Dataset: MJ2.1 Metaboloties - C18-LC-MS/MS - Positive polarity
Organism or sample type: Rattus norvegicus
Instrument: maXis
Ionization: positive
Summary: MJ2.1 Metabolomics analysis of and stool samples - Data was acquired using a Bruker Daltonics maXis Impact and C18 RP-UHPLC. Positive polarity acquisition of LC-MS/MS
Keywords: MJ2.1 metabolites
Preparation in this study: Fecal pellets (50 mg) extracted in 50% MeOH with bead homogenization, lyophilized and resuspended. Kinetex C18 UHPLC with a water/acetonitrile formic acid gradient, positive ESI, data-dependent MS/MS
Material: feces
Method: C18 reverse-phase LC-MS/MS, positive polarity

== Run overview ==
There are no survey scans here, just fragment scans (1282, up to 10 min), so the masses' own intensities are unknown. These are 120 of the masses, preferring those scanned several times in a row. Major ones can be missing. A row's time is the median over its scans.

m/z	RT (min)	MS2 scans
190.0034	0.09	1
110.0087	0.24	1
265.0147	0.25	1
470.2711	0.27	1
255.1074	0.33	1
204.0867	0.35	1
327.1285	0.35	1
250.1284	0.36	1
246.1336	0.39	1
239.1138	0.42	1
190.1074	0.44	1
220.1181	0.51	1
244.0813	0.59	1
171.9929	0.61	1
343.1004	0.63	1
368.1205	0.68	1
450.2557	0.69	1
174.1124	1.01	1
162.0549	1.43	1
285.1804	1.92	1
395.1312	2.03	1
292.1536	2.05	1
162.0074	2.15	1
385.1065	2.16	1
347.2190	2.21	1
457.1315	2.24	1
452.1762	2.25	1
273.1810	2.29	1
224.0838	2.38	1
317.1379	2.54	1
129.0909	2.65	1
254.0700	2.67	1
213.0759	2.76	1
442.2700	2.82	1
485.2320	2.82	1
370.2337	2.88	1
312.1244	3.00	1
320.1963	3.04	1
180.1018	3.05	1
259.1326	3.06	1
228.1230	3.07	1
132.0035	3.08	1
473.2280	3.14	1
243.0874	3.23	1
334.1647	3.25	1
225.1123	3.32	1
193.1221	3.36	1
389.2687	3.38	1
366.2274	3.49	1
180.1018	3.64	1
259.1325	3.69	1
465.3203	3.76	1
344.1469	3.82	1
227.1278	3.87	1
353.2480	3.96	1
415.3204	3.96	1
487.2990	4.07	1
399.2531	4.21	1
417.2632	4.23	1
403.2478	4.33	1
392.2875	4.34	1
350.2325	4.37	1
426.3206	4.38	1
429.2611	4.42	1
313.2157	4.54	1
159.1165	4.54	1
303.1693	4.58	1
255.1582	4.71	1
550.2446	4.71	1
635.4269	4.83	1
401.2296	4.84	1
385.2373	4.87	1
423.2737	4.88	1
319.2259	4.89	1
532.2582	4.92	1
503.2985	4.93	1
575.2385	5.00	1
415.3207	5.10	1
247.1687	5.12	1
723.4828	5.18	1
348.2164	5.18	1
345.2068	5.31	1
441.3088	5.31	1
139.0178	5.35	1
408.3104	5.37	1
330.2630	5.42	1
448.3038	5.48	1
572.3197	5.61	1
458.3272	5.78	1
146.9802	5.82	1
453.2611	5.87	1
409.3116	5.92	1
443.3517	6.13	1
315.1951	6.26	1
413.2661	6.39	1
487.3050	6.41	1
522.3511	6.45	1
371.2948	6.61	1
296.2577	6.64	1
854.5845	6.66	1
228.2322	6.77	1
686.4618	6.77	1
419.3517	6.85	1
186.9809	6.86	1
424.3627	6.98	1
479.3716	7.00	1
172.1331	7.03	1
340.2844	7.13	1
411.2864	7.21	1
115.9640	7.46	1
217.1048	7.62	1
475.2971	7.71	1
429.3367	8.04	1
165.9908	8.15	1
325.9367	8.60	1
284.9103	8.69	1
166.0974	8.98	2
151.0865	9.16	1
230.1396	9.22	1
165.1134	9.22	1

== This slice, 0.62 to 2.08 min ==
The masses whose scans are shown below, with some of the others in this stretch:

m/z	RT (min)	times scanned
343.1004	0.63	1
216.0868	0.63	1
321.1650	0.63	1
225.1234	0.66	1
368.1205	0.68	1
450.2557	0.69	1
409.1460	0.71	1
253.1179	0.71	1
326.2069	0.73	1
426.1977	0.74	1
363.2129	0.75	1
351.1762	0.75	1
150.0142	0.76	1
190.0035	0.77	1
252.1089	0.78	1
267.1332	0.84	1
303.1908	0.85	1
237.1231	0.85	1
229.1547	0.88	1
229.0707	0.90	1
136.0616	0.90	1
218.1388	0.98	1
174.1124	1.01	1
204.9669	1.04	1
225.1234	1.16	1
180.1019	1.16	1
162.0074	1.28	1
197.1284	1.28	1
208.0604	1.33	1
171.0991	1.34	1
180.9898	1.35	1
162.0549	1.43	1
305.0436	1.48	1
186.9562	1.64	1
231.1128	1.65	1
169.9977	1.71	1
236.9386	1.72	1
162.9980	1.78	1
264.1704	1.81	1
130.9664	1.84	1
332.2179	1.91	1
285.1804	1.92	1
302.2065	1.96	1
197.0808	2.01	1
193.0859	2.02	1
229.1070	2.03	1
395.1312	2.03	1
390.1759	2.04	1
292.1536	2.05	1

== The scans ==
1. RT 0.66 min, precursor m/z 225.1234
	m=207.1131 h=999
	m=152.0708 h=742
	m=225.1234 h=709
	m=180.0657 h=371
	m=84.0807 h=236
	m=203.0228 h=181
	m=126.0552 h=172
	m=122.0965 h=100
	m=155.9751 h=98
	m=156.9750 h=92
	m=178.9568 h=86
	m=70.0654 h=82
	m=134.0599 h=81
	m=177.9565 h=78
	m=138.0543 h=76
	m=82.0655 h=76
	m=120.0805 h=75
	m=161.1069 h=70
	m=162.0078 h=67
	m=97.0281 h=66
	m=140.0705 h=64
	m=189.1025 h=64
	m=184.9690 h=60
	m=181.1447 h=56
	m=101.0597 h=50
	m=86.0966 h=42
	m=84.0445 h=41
Ion formula C11H17N2O3+; adduct and structure open. Confidence 0.99.

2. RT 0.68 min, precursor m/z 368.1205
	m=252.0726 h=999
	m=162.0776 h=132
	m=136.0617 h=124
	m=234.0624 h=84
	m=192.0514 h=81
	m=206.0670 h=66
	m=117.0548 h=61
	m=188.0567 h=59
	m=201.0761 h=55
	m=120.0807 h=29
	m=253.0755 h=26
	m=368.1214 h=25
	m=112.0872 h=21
Ion C14H18N5O7+, likely [M+H]+ of C14H17N5O7; structure open. Confidence 0.99. Likely class: Purine nucleosides.
Chance of each structure for C14H17N5O7 [M+H]+: O=C(O)CC(Nc1ncnc2c1ncn2C1CC(O)C(CO)O1)C(=O)O (in silico), p=0.21; none of these, p=0.79

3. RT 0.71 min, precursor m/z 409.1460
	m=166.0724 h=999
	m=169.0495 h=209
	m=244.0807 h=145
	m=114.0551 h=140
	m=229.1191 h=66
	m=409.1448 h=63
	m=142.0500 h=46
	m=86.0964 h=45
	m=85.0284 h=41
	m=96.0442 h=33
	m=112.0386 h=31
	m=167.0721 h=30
Ion formula C16H21N6O7+; adduct and structure open. This ion alone may not settle the call. Confidence 0.93.

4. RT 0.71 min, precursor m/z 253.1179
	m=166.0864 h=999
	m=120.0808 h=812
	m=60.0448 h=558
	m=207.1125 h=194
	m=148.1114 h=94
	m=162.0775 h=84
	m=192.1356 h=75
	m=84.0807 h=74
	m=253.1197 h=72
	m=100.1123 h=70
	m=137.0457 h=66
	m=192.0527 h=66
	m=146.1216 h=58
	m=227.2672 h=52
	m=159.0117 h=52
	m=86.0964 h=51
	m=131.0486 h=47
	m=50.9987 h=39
[M+H]+ of C12H16N2O4. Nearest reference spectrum Ser-phe, NC(CO)C(=O)NC(Cc1ccccc1)C(=O)O; the fit is partial, so an isomer is as likely.

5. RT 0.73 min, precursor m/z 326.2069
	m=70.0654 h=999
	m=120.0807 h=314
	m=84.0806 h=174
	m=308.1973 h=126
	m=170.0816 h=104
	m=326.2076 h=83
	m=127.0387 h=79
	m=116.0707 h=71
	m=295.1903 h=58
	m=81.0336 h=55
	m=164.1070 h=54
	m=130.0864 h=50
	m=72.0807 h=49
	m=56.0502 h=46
Ion C16H28N3O4+, likely [M+H]+ of C16H27N3O4; structure open. Confidence 0.84.
Chance of each structure for C16H27N3O4 [M+H]+: Ile-Pro-Pro, CCC(C)C(N)C(=O)N1CCCC1C(=O)N1CCCC1C(=O)O, p=0.18; Leu-Pro-Pro, CC(C)CC(N)C(=O)N1CCCC1C(=O)N1CCCC1C(=O)O, p=0.11; Pro-Ile-Pro, CCC(C)C(NC(=O)C1CCCN1)C(=O)N1CCCC1C(=O)O, p=0.03; none of these, p=0.68

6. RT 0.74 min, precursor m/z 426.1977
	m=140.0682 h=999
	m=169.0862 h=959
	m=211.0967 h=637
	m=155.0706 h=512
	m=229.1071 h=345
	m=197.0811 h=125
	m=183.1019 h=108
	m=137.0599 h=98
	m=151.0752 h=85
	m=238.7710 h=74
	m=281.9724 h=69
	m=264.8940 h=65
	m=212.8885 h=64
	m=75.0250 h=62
Ion C17H32NO11+, likely [M+NH4]+ of C17H28O11; structure open. Confidence 0.86.

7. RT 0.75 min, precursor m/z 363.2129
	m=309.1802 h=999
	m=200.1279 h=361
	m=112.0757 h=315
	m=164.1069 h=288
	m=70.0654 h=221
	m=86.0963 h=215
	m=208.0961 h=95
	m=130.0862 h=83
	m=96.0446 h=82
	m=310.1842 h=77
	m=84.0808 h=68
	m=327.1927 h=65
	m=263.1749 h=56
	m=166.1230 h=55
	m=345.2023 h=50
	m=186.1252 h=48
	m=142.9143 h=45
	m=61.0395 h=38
Ion C16H31N2O7+, likely [M+H]+ of C16H30N2O7; structure open. Confidence 0.74.

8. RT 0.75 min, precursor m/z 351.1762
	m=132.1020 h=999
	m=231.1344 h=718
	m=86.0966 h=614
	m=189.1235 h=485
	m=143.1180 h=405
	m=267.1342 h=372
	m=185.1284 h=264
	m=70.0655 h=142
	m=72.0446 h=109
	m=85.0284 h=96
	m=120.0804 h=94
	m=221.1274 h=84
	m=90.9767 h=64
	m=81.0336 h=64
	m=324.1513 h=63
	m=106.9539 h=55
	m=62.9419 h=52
Ion C14H27N2O8+, likely [M+H]+ of C14H26N2O8; structure open. Confidence 0.96. Likely class: Carboxylic acids and derivatives.

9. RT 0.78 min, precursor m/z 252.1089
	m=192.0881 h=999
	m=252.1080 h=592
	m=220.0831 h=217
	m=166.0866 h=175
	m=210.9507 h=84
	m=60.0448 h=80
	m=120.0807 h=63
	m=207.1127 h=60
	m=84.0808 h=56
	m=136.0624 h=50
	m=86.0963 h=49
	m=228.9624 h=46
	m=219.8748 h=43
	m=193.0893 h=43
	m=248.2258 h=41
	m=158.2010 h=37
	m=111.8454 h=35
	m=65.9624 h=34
Best formula C10H13N5O3 as [M+H]+; not identified further.

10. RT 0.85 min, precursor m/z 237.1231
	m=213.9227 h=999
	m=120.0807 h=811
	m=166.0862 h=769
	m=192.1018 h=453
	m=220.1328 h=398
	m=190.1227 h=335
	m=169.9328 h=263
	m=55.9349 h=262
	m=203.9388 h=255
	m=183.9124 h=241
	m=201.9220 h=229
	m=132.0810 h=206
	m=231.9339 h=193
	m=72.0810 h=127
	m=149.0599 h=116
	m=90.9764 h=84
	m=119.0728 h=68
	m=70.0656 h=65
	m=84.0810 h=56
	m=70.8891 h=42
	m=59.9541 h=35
Precursor loses CH3NO to 192.1018. Ion C12H17N2O3+, likely [M+H]+ of C12H16N2O3; structure open.

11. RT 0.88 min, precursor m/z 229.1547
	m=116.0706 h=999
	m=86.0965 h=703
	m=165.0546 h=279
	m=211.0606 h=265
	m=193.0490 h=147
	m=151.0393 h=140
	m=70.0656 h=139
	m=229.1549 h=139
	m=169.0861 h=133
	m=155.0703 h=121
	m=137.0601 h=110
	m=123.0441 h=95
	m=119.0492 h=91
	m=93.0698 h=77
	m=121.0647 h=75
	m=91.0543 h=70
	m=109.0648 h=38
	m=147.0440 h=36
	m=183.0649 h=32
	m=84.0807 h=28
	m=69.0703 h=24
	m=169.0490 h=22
Ion C11H21N2O3+, likely [M+H]+ of C11H20N2O3; structure open. Confidence 0.99.
Chance of each structure for C11H20N2O3 [M+H]+: Leucylproline, CC(C)CC(N)C(=O)N1CCCC1C(=O)O, p=0.09; H-Ile-Pro-OH, CCC(C)C(N)C(=O)N1CCCC1C(=O)O, p=0.08; none of these, p=0.83

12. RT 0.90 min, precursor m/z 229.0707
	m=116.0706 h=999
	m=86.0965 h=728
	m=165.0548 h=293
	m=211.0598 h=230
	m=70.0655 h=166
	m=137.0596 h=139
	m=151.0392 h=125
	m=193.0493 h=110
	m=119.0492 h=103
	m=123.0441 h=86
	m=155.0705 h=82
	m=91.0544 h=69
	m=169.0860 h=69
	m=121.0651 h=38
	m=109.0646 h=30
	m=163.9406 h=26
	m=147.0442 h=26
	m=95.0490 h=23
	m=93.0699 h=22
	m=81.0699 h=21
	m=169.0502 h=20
Precursor loses H2O to 211.0598, 2 H2O to 193.0493, CH2O2 + H2O to 165.0548. Fragments with one fitting formula: 155.0705 C8H11O3+, 123.0441 C7H7O2+, 91.0544 C7H7+, 70.0655 C4H8N+.

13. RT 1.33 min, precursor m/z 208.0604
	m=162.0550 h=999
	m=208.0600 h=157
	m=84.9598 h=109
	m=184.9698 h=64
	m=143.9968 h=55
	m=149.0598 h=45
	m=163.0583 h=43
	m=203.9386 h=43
Ion C10H10NO4+, likely [M+H]+ of C10H9NO4; structure open. Confidence 0.91.

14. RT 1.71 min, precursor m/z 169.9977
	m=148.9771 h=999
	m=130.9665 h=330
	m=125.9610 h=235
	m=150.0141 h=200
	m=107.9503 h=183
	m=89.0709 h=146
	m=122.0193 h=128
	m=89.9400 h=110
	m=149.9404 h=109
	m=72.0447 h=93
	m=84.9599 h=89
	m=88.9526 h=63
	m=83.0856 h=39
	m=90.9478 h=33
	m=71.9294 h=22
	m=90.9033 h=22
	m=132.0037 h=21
Likely inorganic or metal-containing ion. Confidence 0.80.

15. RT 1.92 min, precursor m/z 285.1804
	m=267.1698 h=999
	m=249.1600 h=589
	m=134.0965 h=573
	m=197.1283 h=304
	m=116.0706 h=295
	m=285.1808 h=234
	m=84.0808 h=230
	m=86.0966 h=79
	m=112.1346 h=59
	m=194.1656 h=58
Ion formula C14H25N2O4+; adduct and structure open. Confidence 0.99.

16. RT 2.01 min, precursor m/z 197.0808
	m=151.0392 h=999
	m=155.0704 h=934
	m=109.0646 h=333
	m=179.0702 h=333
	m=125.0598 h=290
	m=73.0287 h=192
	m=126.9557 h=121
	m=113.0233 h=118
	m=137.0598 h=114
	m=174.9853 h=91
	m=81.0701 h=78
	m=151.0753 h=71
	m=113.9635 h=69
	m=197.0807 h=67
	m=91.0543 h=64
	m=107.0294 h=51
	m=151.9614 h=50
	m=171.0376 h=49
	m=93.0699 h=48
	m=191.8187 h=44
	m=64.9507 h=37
Ion formula C10H13O4+; adduct and structure open. Confidence 0.99.

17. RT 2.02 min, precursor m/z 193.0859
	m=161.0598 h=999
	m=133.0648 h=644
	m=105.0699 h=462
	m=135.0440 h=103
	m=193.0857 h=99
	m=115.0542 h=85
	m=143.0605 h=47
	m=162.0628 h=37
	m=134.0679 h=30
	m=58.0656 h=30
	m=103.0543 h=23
Ion formula C11H13O3+; adduct and structure open. Confidence 1.00. Likely class: Phenols.

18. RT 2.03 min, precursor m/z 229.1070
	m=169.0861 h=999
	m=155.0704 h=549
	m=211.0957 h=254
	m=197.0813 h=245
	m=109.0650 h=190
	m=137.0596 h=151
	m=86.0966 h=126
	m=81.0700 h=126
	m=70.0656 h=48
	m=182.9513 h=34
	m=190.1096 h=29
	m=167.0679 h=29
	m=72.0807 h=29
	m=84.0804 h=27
Precursor loses H2O to 211.0957, CH4O to 197.0813, C2H4O2 to 169.0861. Fragments with one fitting formula: 155.0704 C8H11O3+, 109.0650 C7H9O+, 86.0966 C5H12N+, 81.0700 C6H9+.

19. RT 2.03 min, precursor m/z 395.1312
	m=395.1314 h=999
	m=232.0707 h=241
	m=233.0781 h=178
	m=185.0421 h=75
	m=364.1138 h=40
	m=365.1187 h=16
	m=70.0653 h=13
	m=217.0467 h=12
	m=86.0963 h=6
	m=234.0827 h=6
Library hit: Syringin; C17H24O9; [M+Na]+; COc1cc(C=CCO)cc(OC)c1OC1OC(CO)C(O)C(O)C1O. Stereochemistry is not determined.

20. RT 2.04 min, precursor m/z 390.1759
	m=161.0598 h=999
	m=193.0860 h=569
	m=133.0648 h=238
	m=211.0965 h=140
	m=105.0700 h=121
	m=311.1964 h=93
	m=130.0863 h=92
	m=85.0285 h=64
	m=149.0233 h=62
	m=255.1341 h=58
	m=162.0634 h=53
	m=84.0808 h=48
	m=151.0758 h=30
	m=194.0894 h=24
Comes out with scan 19, and together they fit one molecule, C17H24O9, as [M+Na]+ there and [M+NH4]+ here. That would make the ion C17H28NO9+.

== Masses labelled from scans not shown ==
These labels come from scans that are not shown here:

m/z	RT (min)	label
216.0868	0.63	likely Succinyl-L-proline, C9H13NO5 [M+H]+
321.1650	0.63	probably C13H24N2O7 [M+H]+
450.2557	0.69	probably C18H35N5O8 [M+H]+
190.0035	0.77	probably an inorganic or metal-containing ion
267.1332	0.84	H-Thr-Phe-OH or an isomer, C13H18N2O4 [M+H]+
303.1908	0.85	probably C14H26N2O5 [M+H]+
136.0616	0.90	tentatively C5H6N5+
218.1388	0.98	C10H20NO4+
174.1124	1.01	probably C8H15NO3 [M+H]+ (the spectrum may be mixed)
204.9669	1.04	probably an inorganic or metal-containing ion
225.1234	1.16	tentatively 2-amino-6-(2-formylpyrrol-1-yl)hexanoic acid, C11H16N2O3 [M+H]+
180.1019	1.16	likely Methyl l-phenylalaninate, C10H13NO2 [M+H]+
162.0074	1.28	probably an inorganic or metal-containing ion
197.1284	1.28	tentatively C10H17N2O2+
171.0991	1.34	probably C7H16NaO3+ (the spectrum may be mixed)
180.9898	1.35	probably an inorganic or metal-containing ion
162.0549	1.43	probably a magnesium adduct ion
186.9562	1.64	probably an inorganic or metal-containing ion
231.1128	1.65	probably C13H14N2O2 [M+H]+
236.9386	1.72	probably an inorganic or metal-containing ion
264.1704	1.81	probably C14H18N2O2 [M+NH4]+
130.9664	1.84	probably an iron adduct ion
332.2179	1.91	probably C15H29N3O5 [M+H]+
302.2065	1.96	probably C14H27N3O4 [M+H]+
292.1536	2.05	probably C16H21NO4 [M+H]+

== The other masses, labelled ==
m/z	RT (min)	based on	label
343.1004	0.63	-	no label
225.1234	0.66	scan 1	C11H17N2O3+
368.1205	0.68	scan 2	probably C14H17N5O7 [M+H]+
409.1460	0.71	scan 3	probably C16H21N6O7+
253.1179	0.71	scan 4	tentatively Ser-phe or an isomer, C12H16N2O4 [M+H]+
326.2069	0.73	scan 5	probably C16H27N3O4 [M+H]+
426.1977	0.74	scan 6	probably C17H28O11 [M+NH4]+
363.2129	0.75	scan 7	probably C16H30N2O7 [M+H]+
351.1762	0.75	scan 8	probably C14H26N2O8 [M+H]+
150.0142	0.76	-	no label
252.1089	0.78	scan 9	probably C10H13N5O3 [M+H]+
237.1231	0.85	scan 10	probably C12H16N2O3 [M+H]+
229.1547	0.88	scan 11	probably C11H20N2O3 [M+H]+
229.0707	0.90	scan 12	no label
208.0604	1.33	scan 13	probably C10H9NO4 [M+H]+
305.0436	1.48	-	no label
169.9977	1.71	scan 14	probably an inorganic or metal-containing ion
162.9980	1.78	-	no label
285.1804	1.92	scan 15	C14H25N2O4+
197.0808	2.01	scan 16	C10H13O4+
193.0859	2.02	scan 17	C11H13O3+
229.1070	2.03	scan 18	no label
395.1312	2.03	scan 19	putatively Syringin or an isomer, C17H24O9 [M+Na]+
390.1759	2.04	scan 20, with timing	probably [M+NH4]+ of the molecule that gives 395.1312 (putatively Syringin or an isomer)

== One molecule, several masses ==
- At 2.03 min, 2 masses probably come from one molecule, putatively Syringin or an isomer (C17H24O9): 395.1312 [M+Na]+ and 390.1759 [M+NH4]+.